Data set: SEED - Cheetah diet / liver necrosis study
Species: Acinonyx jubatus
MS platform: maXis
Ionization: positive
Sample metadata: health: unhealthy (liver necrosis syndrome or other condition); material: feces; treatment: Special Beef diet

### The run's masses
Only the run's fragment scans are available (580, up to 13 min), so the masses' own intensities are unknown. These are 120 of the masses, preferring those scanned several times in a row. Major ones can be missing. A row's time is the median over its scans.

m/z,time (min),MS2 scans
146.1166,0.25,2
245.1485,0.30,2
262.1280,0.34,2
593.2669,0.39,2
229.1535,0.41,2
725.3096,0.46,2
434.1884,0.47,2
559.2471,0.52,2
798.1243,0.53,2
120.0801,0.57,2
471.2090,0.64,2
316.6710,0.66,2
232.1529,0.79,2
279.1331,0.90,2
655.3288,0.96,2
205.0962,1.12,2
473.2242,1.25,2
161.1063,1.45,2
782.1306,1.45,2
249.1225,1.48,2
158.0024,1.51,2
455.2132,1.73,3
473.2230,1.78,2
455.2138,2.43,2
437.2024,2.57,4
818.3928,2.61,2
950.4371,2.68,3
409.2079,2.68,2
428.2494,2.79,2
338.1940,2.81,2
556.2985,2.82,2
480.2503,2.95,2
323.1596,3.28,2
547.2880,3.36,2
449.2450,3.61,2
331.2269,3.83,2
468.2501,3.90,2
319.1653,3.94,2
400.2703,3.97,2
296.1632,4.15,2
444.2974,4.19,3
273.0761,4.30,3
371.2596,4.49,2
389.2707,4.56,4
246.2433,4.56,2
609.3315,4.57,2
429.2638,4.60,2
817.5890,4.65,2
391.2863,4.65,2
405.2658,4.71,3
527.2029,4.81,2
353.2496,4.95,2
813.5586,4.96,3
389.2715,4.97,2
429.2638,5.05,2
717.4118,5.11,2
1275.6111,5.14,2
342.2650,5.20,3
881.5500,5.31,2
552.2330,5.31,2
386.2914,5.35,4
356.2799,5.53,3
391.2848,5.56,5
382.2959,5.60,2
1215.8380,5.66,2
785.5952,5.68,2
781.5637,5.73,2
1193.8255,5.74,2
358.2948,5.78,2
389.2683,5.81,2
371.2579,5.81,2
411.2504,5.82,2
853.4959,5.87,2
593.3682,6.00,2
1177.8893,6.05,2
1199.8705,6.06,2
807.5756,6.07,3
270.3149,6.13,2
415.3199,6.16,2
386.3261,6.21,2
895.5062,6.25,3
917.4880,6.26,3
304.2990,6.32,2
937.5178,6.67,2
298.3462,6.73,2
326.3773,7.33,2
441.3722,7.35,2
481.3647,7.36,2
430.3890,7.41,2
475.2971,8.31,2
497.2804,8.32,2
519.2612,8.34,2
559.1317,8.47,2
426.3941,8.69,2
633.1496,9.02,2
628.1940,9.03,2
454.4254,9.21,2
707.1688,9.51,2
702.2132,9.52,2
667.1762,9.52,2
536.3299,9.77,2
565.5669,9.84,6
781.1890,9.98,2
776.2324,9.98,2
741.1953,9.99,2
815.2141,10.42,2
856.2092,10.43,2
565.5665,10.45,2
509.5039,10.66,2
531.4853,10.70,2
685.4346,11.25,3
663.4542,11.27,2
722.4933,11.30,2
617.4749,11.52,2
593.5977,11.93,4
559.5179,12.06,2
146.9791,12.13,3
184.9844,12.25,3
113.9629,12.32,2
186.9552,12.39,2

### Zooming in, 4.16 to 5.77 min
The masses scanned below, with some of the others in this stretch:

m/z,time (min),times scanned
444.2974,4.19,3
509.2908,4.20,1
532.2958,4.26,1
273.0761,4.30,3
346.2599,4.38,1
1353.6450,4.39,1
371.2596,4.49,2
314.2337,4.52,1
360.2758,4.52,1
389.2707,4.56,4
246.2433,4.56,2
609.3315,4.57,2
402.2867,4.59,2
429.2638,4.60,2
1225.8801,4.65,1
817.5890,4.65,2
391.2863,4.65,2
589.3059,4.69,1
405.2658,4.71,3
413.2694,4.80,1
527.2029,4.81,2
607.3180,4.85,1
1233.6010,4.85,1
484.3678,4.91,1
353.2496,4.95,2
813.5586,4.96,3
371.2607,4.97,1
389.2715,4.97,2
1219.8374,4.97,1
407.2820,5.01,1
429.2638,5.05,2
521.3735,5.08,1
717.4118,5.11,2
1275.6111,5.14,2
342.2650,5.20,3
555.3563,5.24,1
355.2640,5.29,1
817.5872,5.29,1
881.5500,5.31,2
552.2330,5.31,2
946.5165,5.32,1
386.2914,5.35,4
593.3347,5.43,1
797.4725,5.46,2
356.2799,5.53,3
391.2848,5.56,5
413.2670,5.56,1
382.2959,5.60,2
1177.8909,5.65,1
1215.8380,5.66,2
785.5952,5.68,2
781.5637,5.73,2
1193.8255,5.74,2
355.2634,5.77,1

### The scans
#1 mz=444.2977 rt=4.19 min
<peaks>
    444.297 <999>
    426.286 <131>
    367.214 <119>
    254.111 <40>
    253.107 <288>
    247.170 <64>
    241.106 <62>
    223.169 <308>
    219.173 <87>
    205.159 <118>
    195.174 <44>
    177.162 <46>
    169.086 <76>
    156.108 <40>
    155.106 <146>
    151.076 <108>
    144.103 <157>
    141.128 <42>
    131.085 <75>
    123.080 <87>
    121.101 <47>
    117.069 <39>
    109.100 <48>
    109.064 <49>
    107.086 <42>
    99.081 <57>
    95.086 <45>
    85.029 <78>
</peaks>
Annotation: Ion formula probably C23H42NO7+. (p = 0.59).
Peak formulas, by exact mass: 444.297 = C23H42NO7+ (precursor) | 426.286 = C23H40NO6+ (loss of H2O) | 367.214 = C20H31O6+ | 241.106 = C12H17O5+ | 223.169 = C14H23O2+ | 219.173 = C15H23O+ | 205.159 = C14H21O+ | 195.174 = C13H23O+ | 177.162 = C13H21+ | 169.086 = C9H13O3+ | 155.106 = C9H15O2+ | 151.076 = C9H11O2+ | 144.103 = C7H14NO2+ | 141.128 = C9H17O+ | 131.085 = C10H11+ | 123.080 = C8H11O+ | 121.101 = C9H13+ | 117.069 = C9H9+ | 109.100 = C8H13+ | 109.064 = C7H9O+ | 107.086 = C8H11+ | 99.081 = C6H11O+ | 95.086 = C7H11+ | 85.029 = C4H5O2+

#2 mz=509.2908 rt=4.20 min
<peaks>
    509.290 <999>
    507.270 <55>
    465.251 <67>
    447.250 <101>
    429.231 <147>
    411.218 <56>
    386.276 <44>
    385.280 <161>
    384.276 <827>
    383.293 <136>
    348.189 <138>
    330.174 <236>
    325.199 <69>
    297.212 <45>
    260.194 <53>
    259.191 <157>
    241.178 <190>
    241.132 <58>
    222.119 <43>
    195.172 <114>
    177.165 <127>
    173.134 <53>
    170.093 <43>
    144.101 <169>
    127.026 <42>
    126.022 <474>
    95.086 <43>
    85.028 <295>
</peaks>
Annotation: Ion C23H45N2O8S+, likely [M+H]+ of C23H44N2O8S; structure open. (p = 0.92). Likely class: Fatty Acyls.
Chance of each structure for C23H44N2O8S [M+H]+: C[N+](C)(C)CC(CC(=O)[O-])OC(=O)CCCCCCCCCCCCC(=O)NCCS(=O)(=O)O (in silico) 0.22 | something else 0.78
Peak formulas, by exact mass: 509.290 = C23H45N2O8S+ (precursor) | 465.251 = C22H41O8S+ (loss of CH4N2) | 447.250 = C21H39N2O6S+ (loss of C2H6O2) | 429.231 = C22H37O6S+ | 384.276 = C21H38NO5+ | 383.293 = C21H39N2O4+ | 330.174 = C16H28NO4S+ | 259.191 = C14H27O4+ | 241.178 = C14H25O3+ | 241.132 = C15H17N2O+ | 195.172 = C13H23O+ | 173.134 = C10H21S+ | 144.101 = C7H14NO2+ | 126.022 = C2H8NO3S+ | 95.086 = C7H11+ | 85.028 = C4H5O2+

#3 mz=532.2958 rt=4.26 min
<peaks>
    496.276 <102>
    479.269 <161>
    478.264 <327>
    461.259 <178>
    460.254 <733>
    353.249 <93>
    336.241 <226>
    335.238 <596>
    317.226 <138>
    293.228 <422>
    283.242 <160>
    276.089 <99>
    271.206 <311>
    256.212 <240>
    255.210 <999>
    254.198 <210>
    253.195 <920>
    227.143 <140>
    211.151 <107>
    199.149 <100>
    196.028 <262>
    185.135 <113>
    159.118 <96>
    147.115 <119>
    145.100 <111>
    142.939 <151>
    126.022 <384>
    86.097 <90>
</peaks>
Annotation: Ion C26H46NO8S+, likely [M+H]+ of C26H45NO8S; structure open. (p = 0.97). Likely class: Steroids and steroid derivatives.
Peak formulas, by exact mass: 496.276 = C26H42NO6S+ (loss of 2 H2O) | 478.264 = C26H40NO5S+ (loss of 3 H2O) | 460.254 = C26H38NO4S+ | 276.089 = C11H18NO5S+ | 211.151 = C13H23S+ | 196.028 = C5H10NO5S+ | 185.135 = C11H21S+ | 159.118 = C12H15+ | 147.115 = C11H15+ | 145.100 = C11H13+ | 126.022 = C2H8NO3S+ | 86.097 = C5H12N+

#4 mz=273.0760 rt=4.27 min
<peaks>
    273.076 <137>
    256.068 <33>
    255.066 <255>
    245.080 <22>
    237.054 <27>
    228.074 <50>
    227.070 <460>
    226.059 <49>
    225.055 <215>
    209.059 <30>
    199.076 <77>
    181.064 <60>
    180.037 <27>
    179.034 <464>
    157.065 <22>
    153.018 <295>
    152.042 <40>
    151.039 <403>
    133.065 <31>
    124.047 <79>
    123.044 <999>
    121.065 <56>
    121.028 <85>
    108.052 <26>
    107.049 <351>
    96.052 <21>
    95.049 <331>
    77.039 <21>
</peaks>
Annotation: Tentatively BIDD:ER0071, O=C1c2c(O)cc(O)cc2OCC1c1ccc(O)cc1 (C15H12O5, [M+H]+). (p = 0.52). Likely class: Isoflavonoids.
Chance of each structure for C15H12O5 [M+H]+: BIDD:ER0071, O=C1c2c(O)cc(O)cc2OCC1c1ccc(O)cc1 0.52 | 6-Hydroxydihydrodaidzein, O=C1c2cc(O)c(O)cc2OCC1c1ccc(O)cc1 0.18 | 8-Hydroxydihydrodaidzein, O=C1c2ccc(O)c(O)c2OCC1c1ccc(O)cc1 0.05 | 7,8-dihydroxy-3-(4-hydroxyphenyl)-3,4-dihydrochromen-2-one, O=C1Oc2c(ccc(O)c2O)CC1c1ccc(O)cc1 0.04 | something else 0.21
Peak formulas, by exact mass: 273.076 = C15H13O5+ (precursor) | 255.066 = C15H11O4+ (loss of H2O) | 227.070 = C14H11O3+ (loss of CH2O2) | 225.055 = C14H9O3+ (loss of CH4O2) | 199.076 = C13H11O2+ (loss of C2H2O3) | 181.064 = C13H9O+ (loss of C2H4O4) | 179.034 = C9H7O4+ (loss of C6H6O) | 153.018 = C7H5O4+ | 151.039 = C8H7O3+ | 123.044 = C7H7O2+ | 121.065 = C8H9O+ | 121.028 = C7H5O2+ | 107.049 = C7H7O+ | 95.049 = C6H7O+

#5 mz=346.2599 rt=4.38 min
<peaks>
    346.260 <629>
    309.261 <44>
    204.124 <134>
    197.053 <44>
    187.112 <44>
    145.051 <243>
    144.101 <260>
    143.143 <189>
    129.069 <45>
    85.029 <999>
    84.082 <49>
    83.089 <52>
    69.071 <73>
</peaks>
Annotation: Lipid: CAR 11:0;O (C18H35NO5, [M+H]+).
Peak formulas, by exact mass: 346.260 = C18H36NO5+ (precursor) | 204.124 = C9H18NO4+ | 187.112 = C13H15O+ | 145.051 = C6H9O4+ | 144.101 = C7H14NO2+ | 143.143 = C9H19O+ | 129.069 = C10H9+ | 85.029 = C4H5O2+ | 84.082 = C5H10N+ | 69.071 = C5H9+

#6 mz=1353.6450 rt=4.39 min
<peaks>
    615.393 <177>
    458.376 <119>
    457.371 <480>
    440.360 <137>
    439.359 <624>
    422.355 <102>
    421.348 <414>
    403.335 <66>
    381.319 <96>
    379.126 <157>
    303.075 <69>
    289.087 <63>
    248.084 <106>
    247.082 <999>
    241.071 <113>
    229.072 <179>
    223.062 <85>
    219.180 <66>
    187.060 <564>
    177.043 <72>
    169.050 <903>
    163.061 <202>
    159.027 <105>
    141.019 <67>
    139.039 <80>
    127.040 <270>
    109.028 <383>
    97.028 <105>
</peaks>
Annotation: Ion C63H101O31+, likely [M+H]+ of C63H100O31; structure open. (p = 0.88).
Chance of each structure for C63H100O31 [M+H]+: CC(=O)OCC1OC(OC2C(O)COC(OC3C(O)C(C)(C)CC4C5=CCC6C7(C)CCC(OC8OC(C(=O)O)C(O)C(O)C8OC8OC(CO)C(O)C(O)C8OC8OC(CO)C(O)C(O)C8O)C(C)(CO)C7CCC6(C)C5(C)CCC43C)C2O)C(O)C(O)C1OC(C)=O (in silico) 0.07 | CC(=O)OCC1OC(OC2C(O)COC(OC3C(O)C(C)(C)CC4C5=CCC6C7(C)CCC(OC8OC(C(=O)O)C(O)C(O)C8OC8OC(CO)C(O)C(O)C8OC8OC(CO)C(O)C(O)C8O)C(C)(CO)C7CCC6(C)C5(C)CCC43C)C2O)C(O)C(OC(C)=O)C1O (in silico) 0.05 | something else 0.88
Peak formulas, by exact mass: 457.371 = C30H49O3+ | 439.359 = C30H47O2+ | 403.335 = C30H43+ | 379.126 = C15H23O11+ | 247.082 = C10H15O7+ | 241.071 = C11H13O6+ | 229.072 = C10H13O6+ | 187.060 = C8H11O5+ | 169.050 = C8H9O4+ | 163.061 = C6H11O5+ | 159.027 = C6H7O5+ | 141.019 = C6H5O4+ | 139.039 = C7H7O3+ | 127.040 = C6H7O3+ | 109.028 = C6H5O2+ | 97.028 = C5H5O2+

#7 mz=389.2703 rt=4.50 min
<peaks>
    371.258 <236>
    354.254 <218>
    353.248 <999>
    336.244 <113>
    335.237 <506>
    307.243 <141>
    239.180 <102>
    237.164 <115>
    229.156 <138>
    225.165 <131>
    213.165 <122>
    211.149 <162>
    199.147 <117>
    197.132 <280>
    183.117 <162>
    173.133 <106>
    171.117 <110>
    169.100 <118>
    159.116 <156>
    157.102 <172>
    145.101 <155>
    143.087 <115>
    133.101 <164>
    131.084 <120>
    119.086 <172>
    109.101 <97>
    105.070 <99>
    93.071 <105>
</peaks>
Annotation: Composition C24H37O4+; not identified further. (p = 1.00). Likely class: Steroids and steroid derivatives.
Chance of each structure: 3-Dehydrocholic acid, CC(CCC(=O)O)C1CCC2C3C(O)CC4CC(=O)CCC4(C)C3CC(O)C12C as [M+H-H2O]+ 0.17 | CC(CCC(=O)O)C1CCC2C3C(O)C(O)C4CC(O)CCC4(C)C3CC(O)C12C as [M+H-2H2O]+ 0.04 | something else 0.79
Peak formulas, by exact mass: 371.258 = C24H35O3+ (loss of H2O) | 353.248 = C24H33O2+ (loss of 2 H2O) | 335.237 = C24H31O+ (loss of 3 H2O) | 307.243 = C23H31+ | 239.180 = C18H23+ | 229.156 = C16H21O+ | 225.165 = C17H21+ | 213.165 = C16H21+ | 211.149 = C16H19+ | 199.147 = C15H19+ | 197.132 = C15H17+ | 183.117 = C14H15+ | 173.133 = C13H17+ | 171.117 = C13H15+ | 169.100 = C13H13+ | 159.116 = C12H15+ | 157.102 = C12H13+ | 145.101 = C11H13+ | 143.087 = C11H11+ | 133.101 = C10H13+ | 131.084 = C10H11+ | 119.086 = C9H11+ | 109.101 = C8H13+ | 105.070 = C8H9+ | 93.071 = C7H9+

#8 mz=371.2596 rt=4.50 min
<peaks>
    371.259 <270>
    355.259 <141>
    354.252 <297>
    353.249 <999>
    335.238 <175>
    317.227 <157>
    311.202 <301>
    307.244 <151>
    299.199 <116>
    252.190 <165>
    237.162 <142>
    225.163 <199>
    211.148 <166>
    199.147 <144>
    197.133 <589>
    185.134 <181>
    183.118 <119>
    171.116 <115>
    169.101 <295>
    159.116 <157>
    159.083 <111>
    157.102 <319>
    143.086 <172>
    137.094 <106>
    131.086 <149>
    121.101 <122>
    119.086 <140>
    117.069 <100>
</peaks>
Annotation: Ion formula probably C24H35O3+. May be an in-source fragment. (p = 0.71).
Peak formulas, by exact mass: 371.259 = C24H35O3+ (precursor) | 353.249 = C24H33O2+ (loss of H2O) | 335.238 = C24H31O+ (loss of 2 H2O) | 317.227 = C24H29+ (loss of 3 H2O) | 311.202 = C21H27O2+ (loss of C3H8O) | 307.244 = C23H31+ (loss of CH2O2 + H2O) | 299.199 = C20H27O2+ (loss of C4H8O) | 237.162 = C18H21+ | 225.163 = C17H21+ | 211.148 = C16H19+ | 199.147 = C15H19+ | 197.133 = C15H17+ | 185.134 = C14H17+ | 183.118 = C14H15+ | 171.116 = C13H15+ | 169.101 = C13H13+ | 159.116 = C12H15+ | 157.102 = C12H13+ | 143.086 = C11H11+ | 137.094 = C9H13O+ | 131.086 = C10H11+ | 121.101 = C9H13+ | 119.086 = C9H11+ | 117.069 = C9H9+

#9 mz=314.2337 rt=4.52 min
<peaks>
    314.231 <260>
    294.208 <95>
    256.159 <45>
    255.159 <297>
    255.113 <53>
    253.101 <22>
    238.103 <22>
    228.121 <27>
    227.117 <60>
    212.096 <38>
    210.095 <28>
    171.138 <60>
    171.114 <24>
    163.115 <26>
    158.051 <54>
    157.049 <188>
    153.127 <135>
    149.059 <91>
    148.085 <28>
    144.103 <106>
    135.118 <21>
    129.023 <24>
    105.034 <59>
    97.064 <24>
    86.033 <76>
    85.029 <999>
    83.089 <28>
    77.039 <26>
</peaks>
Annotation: Lipid: CAR 10:1 (C17H31NO4, [M+H]+).
Peak formulas, by exact mass: 314.231 = C17H32NO4+ (precursor) | 255.159 = C14H23O4+ (loss of C3H9N) | 171.138 = C10H19O2+ | 157.049 = C7H9O4+ | 153.127 = C10H17O+ | 149.059 = C9H9O2+ | 144.103 = C7H14NO2+ | 105.034 = C7H5O+ | 85.029 = C4H5O2+

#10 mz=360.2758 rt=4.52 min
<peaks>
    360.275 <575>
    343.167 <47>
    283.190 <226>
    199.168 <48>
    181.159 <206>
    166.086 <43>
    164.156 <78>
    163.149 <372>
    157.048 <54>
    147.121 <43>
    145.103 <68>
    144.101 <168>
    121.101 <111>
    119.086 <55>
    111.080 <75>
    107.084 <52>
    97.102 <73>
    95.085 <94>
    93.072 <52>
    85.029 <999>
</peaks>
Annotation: CAR 12:0;O, C19H37NO5, [M+H]+; acylcarnitine by its class-specific fragments.
Peak formulas, by exact mass: 360.275 = C19H38NO5+ (precursor) | 283.190 = C16H27O4+ | 199.168 = C12H23O2+ | 181.159 = C12H21O+ | 166.086 = C9H12NO2+ | 163.149 = C12H19+ | 157.048 = C7H9O4+ | 144.101 = C7H14NO2+ | 121.101 = C9H13+ | 119.086 = C9H11+ | 111.080 = C7H11O+ | 107.084 = C8H11+ | 97.102 = C7H13+ | 95.085 = C7H11+ | 85.029 = C4H5O2+

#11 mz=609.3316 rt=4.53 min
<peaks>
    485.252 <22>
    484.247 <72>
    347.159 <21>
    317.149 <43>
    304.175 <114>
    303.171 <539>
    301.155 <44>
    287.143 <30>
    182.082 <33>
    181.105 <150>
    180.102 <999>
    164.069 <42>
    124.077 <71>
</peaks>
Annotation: Ion C33H45N4O7+, likely [M+H]+ of C33H44N4O7; structure open. A better scan would help confirm this. (p = 0.79).
Chance of each structure for C33H44N4O7 [M+H]+: CCC1=C(C)C(Cc2[nH]c(Cc3[nH]c(CC4NC(=O)C(C)=C4CCO)c(C)c3CCC(=O)O)c(CCC(=O)O)c2C)NC1=O 0.22 | CC=C1C(=O)NC(Cc2[nH]c(Cc3[nH]c(=CC4NC(=O)C(C)C4CC)c(=CO)c3CCC(=O)O)c(CCC(=O)O)c2C)C1C 0.03 | CCC1C(=O)NC(Cc2[nH]c(Cc3[nH]c(C=C4NC(=O)C(C)C4CC)c(C)c3CCC(=O)O)c(CCC(=O)O)c2C)C1=CO 0.03 | something else 0.72
Peak formulas, by exact mass: 317.149 = C17H21N2O4+ | 180.102 = C10H14NO2+ | 164.069 = C9H10NO2+ | 124.077 = C7H10NO+

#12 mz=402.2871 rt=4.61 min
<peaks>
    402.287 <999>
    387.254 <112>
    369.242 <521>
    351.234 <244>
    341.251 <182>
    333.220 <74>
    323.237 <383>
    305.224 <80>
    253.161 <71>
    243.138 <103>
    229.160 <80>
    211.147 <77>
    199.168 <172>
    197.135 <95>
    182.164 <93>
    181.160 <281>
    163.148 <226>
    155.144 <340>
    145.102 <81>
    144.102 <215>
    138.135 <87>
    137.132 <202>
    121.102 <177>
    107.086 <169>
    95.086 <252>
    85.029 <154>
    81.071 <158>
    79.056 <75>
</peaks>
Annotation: Ion C21H40NO6+, likely [M+H]+ of C21H39NO6; structure open. (p = 0.74).
Peak formulas, by exact mass: 402.287 = C21H40NO6+ (precursor) | 253.161 = C11H25O6+ | 211.147 = C16H19+ | 199.168 = C12H23O2+ | 181.160 = C12H21O+ | 163.148 = C12H19+ | 155.144 = C10H19O+ | 145.102 = C11H13+ | 144.102 = C7H14NO2+ | 137.132 = C10H17+ | 121.102 = C9H13+ | 107.086 = C8H11+ | 95.086 = C7H11+ | 85.029 = C4H5O2+ | 81.071 = C6H9+ | 79.056 = C6H7+

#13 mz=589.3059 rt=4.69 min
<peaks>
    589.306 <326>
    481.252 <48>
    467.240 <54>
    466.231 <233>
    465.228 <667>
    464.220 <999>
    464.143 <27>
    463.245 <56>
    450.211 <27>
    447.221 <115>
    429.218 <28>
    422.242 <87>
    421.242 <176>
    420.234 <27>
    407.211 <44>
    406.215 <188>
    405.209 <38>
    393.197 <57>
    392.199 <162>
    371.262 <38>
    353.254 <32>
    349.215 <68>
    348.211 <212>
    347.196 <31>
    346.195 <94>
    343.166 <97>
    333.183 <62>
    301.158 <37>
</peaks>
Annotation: Ion C33H41N4O6+, likely [M+H]+ of C33H40N4O6; structure open. (p = 0.86). Likely class: Tetrapyrroles and derivatives.
Chance of each structure for C33H40N4O6 [M+H]+: CC=C1C(=CC2=NC(=Cc3[nH]c(CC4NC(=O)C(CC)=C4C)c(C)c3CCC(=O)O)C(CCC(=O)O)=C2C)NC(=O)C1C (in silico) 0.13 | something else 0.87
Peak formulas, by exact mass: 589.306 = C33H41N4O6+ (precursor) | 465.228 = C28H33O6+ | 447.221 = C22H31N4O6+ | 348.211 = C15H30N3O6+ | 346.195 = C15H28N3O6+

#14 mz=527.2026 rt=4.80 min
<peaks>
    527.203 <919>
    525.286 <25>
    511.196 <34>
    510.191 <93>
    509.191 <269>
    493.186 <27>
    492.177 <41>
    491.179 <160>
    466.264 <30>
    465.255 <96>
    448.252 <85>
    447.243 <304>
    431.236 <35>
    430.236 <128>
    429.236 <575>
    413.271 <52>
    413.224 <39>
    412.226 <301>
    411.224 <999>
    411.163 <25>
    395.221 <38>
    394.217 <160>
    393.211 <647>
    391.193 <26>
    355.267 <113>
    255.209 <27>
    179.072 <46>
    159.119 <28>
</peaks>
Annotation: Precursor loses H2O to 509.191, 2 H2O to 491.179. Formula: undetermined. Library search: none.

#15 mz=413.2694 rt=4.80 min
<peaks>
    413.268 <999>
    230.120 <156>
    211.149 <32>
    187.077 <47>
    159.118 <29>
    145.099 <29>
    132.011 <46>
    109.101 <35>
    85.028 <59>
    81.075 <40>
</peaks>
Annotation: Ion formula probably C24H38NaO4+. A better scan would help confirm this.

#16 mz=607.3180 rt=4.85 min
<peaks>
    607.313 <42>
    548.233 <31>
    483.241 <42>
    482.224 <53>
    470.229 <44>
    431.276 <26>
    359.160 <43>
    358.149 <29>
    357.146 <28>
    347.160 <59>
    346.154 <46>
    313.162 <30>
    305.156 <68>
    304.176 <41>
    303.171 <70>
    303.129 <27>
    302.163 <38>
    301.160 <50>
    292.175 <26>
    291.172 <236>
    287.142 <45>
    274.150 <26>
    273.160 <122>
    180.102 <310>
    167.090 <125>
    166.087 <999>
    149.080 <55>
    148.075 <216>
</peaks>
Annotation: Ion C33H43N4O7+, likely [M+H]+ of C33H42N4O7; structure open. (p = 0.70). Likely class: Tetrapyrroles and derivatives.
Peak formulas, by exact mass: 607.313 = C33H43N4O7+ (precursor) | 483.241 = C28H35O7+ | 482.224 = C26H32N3O6+ | 346.154 = C21H20N3O2+ | 301.160 = C22H21O+ | 287.142 = C21H19O+ | 180.102 = C10H14NO2+ | 166.087 = C9H12NO2+ | 148.075 = C9H10NO+

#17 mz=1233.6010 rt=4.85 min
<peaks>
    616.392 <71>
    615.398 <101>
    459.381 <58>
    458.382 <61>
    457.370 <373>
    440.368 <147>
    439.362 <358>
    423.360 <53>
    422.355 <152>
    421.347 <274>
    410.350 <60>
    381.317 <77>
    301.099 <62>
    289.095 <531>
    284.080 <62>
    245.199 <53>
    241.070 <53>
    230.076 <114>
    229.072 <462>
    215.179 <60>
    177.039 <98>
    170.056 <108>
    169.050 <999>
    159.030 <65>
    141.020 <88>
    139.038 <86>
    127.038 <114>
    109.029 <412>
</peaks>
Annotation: Ion C59H93O27+, likely [M+H]+ of C59H92O27; structure open. (p = 0.88). Likely class: Organooxygen compounds.
Chance of each structure for C59H92O27 [M+H]+: CC(=O)OCC1OC(OC2C(O)COC(OC3C(O)C(C)(C)CC4C5=CCC6C7(C)CCC(OC8OC(C(=O)O)C(O)C(O)C8OC8OC(CO)C(O)C(O)C8O)C(C)(CO)C7CCC6(C)C5(C)CCC43C)C2O)C(O)C(OC(C)=O)C1OC(C)=O (in silico) 0.12 | CC(=O)OCC1OC(OC2C(O)COC(OC3C(O)C(C)(C)CC4C5=CCC6C7(C)CCC(OC8OC(C(=O)O)C(O)C(O)C8OC8OC(CO)C(O)C(O)C8O)C(C)(CO)C7CCC6(C)C5(C)CCC43C)C2O)C(OC(C)=O)C(OC(C)=O)C1O (in silico) 0.05 | something else 0.83
Peak formulas, by exact mass: 459.381 = C30H51O3+ | 457.370 = C30H49O3+ | 381.317 = C27H41O+ | 301.099 = C24H13+ | 241.070 = C11H13O6+ | 229.072 = C10H13O6+ | 215.179 = C16H23+ | 177.039 = C6H9O6+ | 169.050 = C8H9O4+ | 159.030 = C6H7O5+ | 139.038 = C7H7O3+ | 127.038 = C6H7O3+ | 109.029 = C6H5O2+

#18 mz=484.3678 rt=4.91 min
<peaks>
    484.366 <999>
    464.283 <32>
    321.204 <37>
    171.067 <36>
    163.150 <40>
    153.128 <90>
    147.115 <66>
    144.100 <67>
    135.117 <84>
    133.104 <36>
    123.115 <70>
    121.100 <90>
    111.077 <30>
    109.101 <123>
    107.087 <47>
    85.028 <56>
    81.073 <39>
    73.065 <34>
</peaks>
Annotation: Ion formula probably C27H50NO6+. A better scan would help confirm this. (p = 0.73).
Peak formulas, by exact mass: 484.366 = C27H50NO6+ (precursor) | 153.128 = C10H17O+ | 147.115 = C11H15+ | 144.100 = C7H14NO2+ | 135.117 = C10H15+ | 123.115 = C9H15+ | 121.100 = C9H13+ | 109.101 = C8H13+ | 107.087 = C8H11+ | 85.028 = C4H5O2+ | 73.065 = C4H9O+

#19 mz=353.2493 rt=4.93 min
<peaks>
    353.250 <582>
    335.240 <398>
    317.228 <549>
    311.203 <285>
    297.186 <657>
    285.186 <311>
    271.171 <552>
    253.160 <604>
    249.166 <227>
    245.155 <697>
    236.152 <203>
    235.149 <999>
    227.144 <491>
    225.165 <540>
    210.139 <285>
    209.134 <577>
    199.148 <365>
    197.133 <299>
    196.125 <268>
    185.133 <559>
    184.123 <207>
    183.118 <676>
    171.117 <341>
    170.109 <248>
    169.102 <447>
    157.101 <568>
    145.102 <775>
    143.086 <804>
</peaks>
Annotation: Composition C24H33O2+; not identified further. A better scan would help confirm this. (p = 0.98).
Peak formulas, by exact mass: 353.250 = C24H33O2+ (precursor) | 335.240 = C24H31O+ (loss of H2O) | 317.228 = C24H29+ (loss of 2 H2O) | 297.186 = C20H25O2+ (loss of C4H8) | 285.186 = C19H25O2+ (loss of C5H8) | 271.171 = C18H23O2+ (loss of C6H10) | 253.160 = C18H21O+ | 249.166 = C19H21+ | 245.155 = C16H21O2+ | 235.149 = C18H19+ | 227.144 = C16H19O+ | 225.165 = C17H21+ | 209.134 = C16H17+ | 199.148 = C15H19+ | 197.133 = C15H17+ | 185.133 = C14H17+ | 183.118 = C14H15+ | 171.117 = C13H15+ | 169.102 = C13H13+ | 157.101 = C12H13+ | 145.102 = C11H13+ | 143.086 = C11H11+

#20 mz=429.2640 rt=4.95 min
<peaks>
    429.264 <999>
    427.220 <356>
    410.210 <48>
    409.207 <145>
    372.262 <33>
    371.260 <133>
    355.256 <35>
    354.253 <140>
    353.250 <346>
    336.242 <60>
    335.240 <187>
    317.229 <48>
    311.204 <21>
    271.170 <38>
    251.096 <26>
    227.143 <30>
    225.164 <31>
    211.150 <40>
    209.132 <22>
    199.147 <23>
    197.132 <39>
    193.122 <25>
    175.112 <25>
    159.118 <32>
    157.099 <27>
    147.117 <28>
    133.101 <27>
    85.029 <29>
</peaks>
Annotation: Composition C24H38NaO5+; not identified further. (p = 1.00). Likely class: Steroids and steroid derivatives.
Peak formulas, by exact mass: 429.264 = C24H38NaO5+ (precursor) | 371.260 = C24H35O3+ | 353.250 = C24H33O2+ | 335.240 = C24H31O+ | 317.229 = C17H33O5+ | 271.170 = C18H23O2+ | 227.143 = C16H19O+ | 225.164 = C17H21+ | 211.150 = C16H19+ | 193.122 = C12H17O2+ | 175.112 = C12H15O+ | 159.118 = C12H15+ | 147.117 = C11H15+ | 133.101 = C10H13+ | 85.029 = C4H5O2+

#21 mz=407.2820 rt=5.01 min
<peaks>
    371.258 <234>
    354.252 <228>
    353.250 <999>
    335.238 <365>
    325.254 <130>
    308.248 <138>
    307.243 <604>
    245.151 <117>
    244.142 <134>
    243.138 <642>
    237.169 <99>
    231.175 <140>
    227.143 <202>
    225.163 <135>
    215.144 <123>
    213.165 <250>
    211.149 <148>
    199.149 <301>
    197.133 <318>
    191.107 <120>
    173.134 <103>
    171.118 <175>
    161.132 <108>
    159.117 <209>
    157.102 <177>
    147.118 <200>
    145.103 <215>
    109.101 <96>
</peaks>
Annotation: C24H38O5, [M+H]+: 3-alpha-7-beta-12-keto or an isomer (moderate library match). C1(O)CC2CC(O)CCC2(C)C2CC(=O)C3(C)C(C(C)CCC(=O)O)CCC3C12.
Peak formulas, by exact mass: 371.258 = C24H35O3+ (loss of 2 H2O) | 353.250 = C24H33O2+ (loss of 3 H2O) | 335.238 = C24H31O+ | 325.254 = C23H33O+ | 307.243 = C23H31+ | 245.151 = C16H21O2+ | 231.175 = C16H23O+ | 213.165 = C16H21+ | 211.149 = C16H19+ | 199.149 = C15H19+ | 197.133 = C15H17+ | 191.107 = C12H15O2+ | 171.118 = C13H15+ | 161.132 = C12H17+ | 159.117 = C12H15+ | 157.102 = C12H13+ | 147.118 = C11H15+ | 109.101 = C8H13+

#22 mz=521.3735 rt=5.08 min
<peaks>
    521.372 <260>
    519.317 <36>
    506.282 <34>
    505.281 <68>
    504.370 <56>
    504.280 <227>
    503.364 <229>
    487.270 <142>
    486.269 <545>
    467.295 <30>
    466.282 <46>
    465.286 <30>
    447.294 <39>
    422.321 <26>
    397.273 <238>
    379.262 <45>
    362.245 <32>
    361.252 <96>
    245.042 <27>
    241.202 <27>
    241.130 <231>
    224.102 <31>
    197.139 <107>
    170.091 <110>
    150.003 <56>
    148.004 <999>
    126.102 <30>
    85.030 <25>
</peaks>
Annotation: Ion C28H49N4O5+, likely [M+H]+ of C28H48N4O5; structure open. A better scan would help confirm this. (p = 0.81).
Chance of each structure for C28H48N4O5 [M+H]+: CCCCCCC(O)CC=CCCCCCCCC(=O)NCCC(=O)NC(Cc1cncn1C)C(=O)O (in silico) 0.14 | something else 0.86
Peak formulas, by exact mass: 521.372 = C28H49N4O5+ (precursor) | 361.252 = C26H33O+ | 241.130 = C10H17N4O3+ | 197.139 = C9H17N4O+ | 170.091 = C7H12N3O2+

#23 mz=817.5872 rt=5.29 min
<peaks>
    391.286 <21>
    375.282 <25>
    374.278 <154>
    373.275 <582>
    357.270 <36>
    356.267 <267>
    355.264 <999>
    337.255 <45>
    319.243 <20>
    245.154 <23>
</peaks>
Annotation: Composition C48H81O10+; not identified further. (p = 1.00). Likely class: Steroids and steroid derivatives.
Peak formulas, by exact mass: 373.275 = C24H37O3+ | 355.264 = C24H35O2+

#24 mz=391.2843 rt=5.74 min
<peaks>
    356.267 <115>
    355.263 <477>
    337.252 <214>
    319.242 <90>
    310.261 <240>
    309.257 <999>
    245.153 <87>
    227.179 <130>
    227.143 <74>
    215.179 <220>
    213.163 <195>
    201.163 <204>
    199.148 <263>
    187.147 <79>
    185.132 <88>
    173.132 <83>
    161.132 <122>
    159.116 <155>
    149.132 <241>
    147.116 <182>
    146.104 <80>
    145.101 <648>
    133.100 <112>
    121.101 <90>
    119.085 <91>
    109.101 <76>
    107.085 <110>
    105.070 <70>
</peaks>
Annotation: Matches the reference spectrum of 12-Ketolithocholic acid. Formula C24H38O4, ion [M+H]+, structure CC12CCC(O)CC1CCC1C2CC(=O)C2(C)C(C(C)CCC(=O)O)CCC12. Compound class: Lipids and lipid-like molecules / Steroids and steroid derivatives.
Peak formulas, by exact mass: 355.263 = C24H35O2+ (loss of 2 H2O) | 337.252 = C24H33O+ (loss of 3 H2O) | 319.242 = C24H31+ | 309.257 = C23H33+ | 245.153 = C16H21O2+ | 227.179 = C17H23+ | 215.179 = C16H23+ | 213.163 = C16H21+ | 201.163 = C15H21+ | 199.148 = C15H19+ | 187.147 = C14H19+ | 185.132 = C14H17+ | 173.132 = C13H17+ | 161.132 = C12H17+ | 159.116 = C12H15+ | 149.132 = C11H17+ | 147.116 = C11H15+ | 145.101 = C11H13+ | 133.100 = C10H13+ | 121.101 = C9H13+ | 119.085 = C9H11+ | 109.101 = C8H13+ | 107.085 = C8H11+ | 105.070 = C8H9+

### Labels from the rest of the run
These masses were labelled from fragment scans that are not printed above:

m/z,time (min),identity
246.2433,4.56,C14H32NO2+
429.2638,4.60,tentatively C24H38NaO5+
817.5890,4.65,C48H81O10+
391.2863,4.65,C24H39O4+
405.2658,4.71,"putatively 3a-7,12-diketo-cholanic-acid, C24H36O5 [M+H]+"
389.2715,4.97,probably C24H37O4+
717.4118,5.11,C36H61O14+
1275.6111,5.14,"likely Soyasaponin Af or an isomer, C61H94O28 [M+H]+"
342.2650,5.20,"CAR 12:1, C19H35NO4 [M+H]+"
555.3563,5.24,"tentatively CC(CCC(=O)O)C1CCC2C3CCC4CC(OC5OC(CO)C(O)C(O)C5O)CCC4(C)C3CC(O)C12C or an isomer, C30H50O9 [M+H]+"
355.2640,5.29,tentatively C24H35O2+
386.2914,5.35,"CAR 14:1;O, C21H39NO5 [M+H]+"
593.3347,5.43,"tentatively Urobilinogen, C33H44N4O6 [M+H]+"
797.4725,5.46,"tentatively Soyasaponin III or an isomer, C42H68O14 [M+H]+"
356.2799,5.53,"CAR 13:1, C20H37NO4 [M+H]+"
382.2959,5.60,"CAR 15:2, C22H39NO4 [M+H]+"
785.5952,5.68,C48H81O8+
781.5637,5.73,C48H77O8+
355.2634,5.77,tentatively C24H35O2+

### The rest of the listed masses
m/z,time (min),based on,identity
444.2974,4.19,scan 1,tentatively C23H42NO7+
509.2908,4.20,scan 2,probably C23H44N2O8S [M+H]+
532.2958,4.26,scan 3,probably C26H45NO8S [M+H]+
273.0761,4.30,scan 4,"tentatively BIDD:ER0071, C15H12O5 [M+H]+"
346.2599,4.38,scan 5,"CAR 11:0;O, C18H35NO5 [M+H]+"
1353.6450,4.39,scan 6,probably C63H100O31 [M+H]+
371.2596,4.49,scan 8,tentatively C24H35O3+
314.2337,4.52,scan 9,"CAR 10:1, C17H31NO4 [M+H]+"
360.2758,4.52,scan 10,"CAR 12:0;O, C19H37NO5 [M+H]+"
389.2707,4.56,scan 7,C24H37O4+
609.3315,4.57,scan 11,probably C33H44N4O7 [M+H]+
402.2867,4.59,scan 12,probably C21H39NO6 [M+H]+
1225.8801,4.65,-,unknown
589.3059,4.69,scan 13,probably C33H40N4O6 [M+H]+
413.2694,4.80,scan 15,tentatively C24H38NaO4+
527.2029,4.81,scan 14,unknown
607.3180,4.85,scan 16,probably C33H42N4O7 [M+H]+
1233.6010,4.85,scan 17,probably C59H92O27 [M+H]+
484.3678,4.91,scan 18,tentatively C27H50NO6+
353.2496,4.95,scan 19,probably C24H33O2+
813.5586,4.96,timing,probably [2M+H]+ of the molecule that gives 407.2820 (tentatively 3-alpha-7-beta-12-keto or an isomer)
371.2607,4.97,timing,probably [M+H-2H2O]+ of the molecule that gives 407.2820 (tentatively 3-alpha-7-beta-12-keto or an isomer)
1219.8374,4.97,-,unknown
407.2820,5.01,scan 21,"tentatively 3-alpha-7-beta-12-keto or an isomer, C24H38O5 [M+H]+"
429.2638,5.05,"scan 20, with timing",probably [M+Na]+ of the molecule that gives 407.2820 (tentatively 3-alpha-7-beta-12-keto or an isomer)
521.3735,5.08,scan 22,probably C28H48N4O5 [M+H]+
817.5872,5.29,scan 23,C48H81O10+
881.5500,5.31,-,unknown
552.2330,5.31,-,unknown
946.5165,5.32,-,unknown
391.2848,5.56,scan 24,"putatively 12-Ketolithocholic acid, C24H38O4 [M+H]+"
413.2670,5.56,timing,probably [M+Na]+ of the molecule that gives 391.2848 (putatively 12-Ketolithocholic acid)
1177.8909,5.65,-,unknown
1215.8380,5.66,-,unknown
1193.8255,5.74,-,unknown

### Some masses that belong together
- At 5.01 min, 4 masses probably come from one molecule, tentatively 3-alpha-7-beta-12-keto or an isomer (C24H38O5): 407.2820 [M+H]+, 429.2638 [M+Na]+, 371.2607 [M+H-2H2O]+ and 813.5586 [2M+H]+.
- At 5.56 min, 2 masses probably come from one molecule, putatively 12-Ketolithocholic acid (C24H38O4): 391.2848 [M+H]+ and 413.2670 [M+Na]+.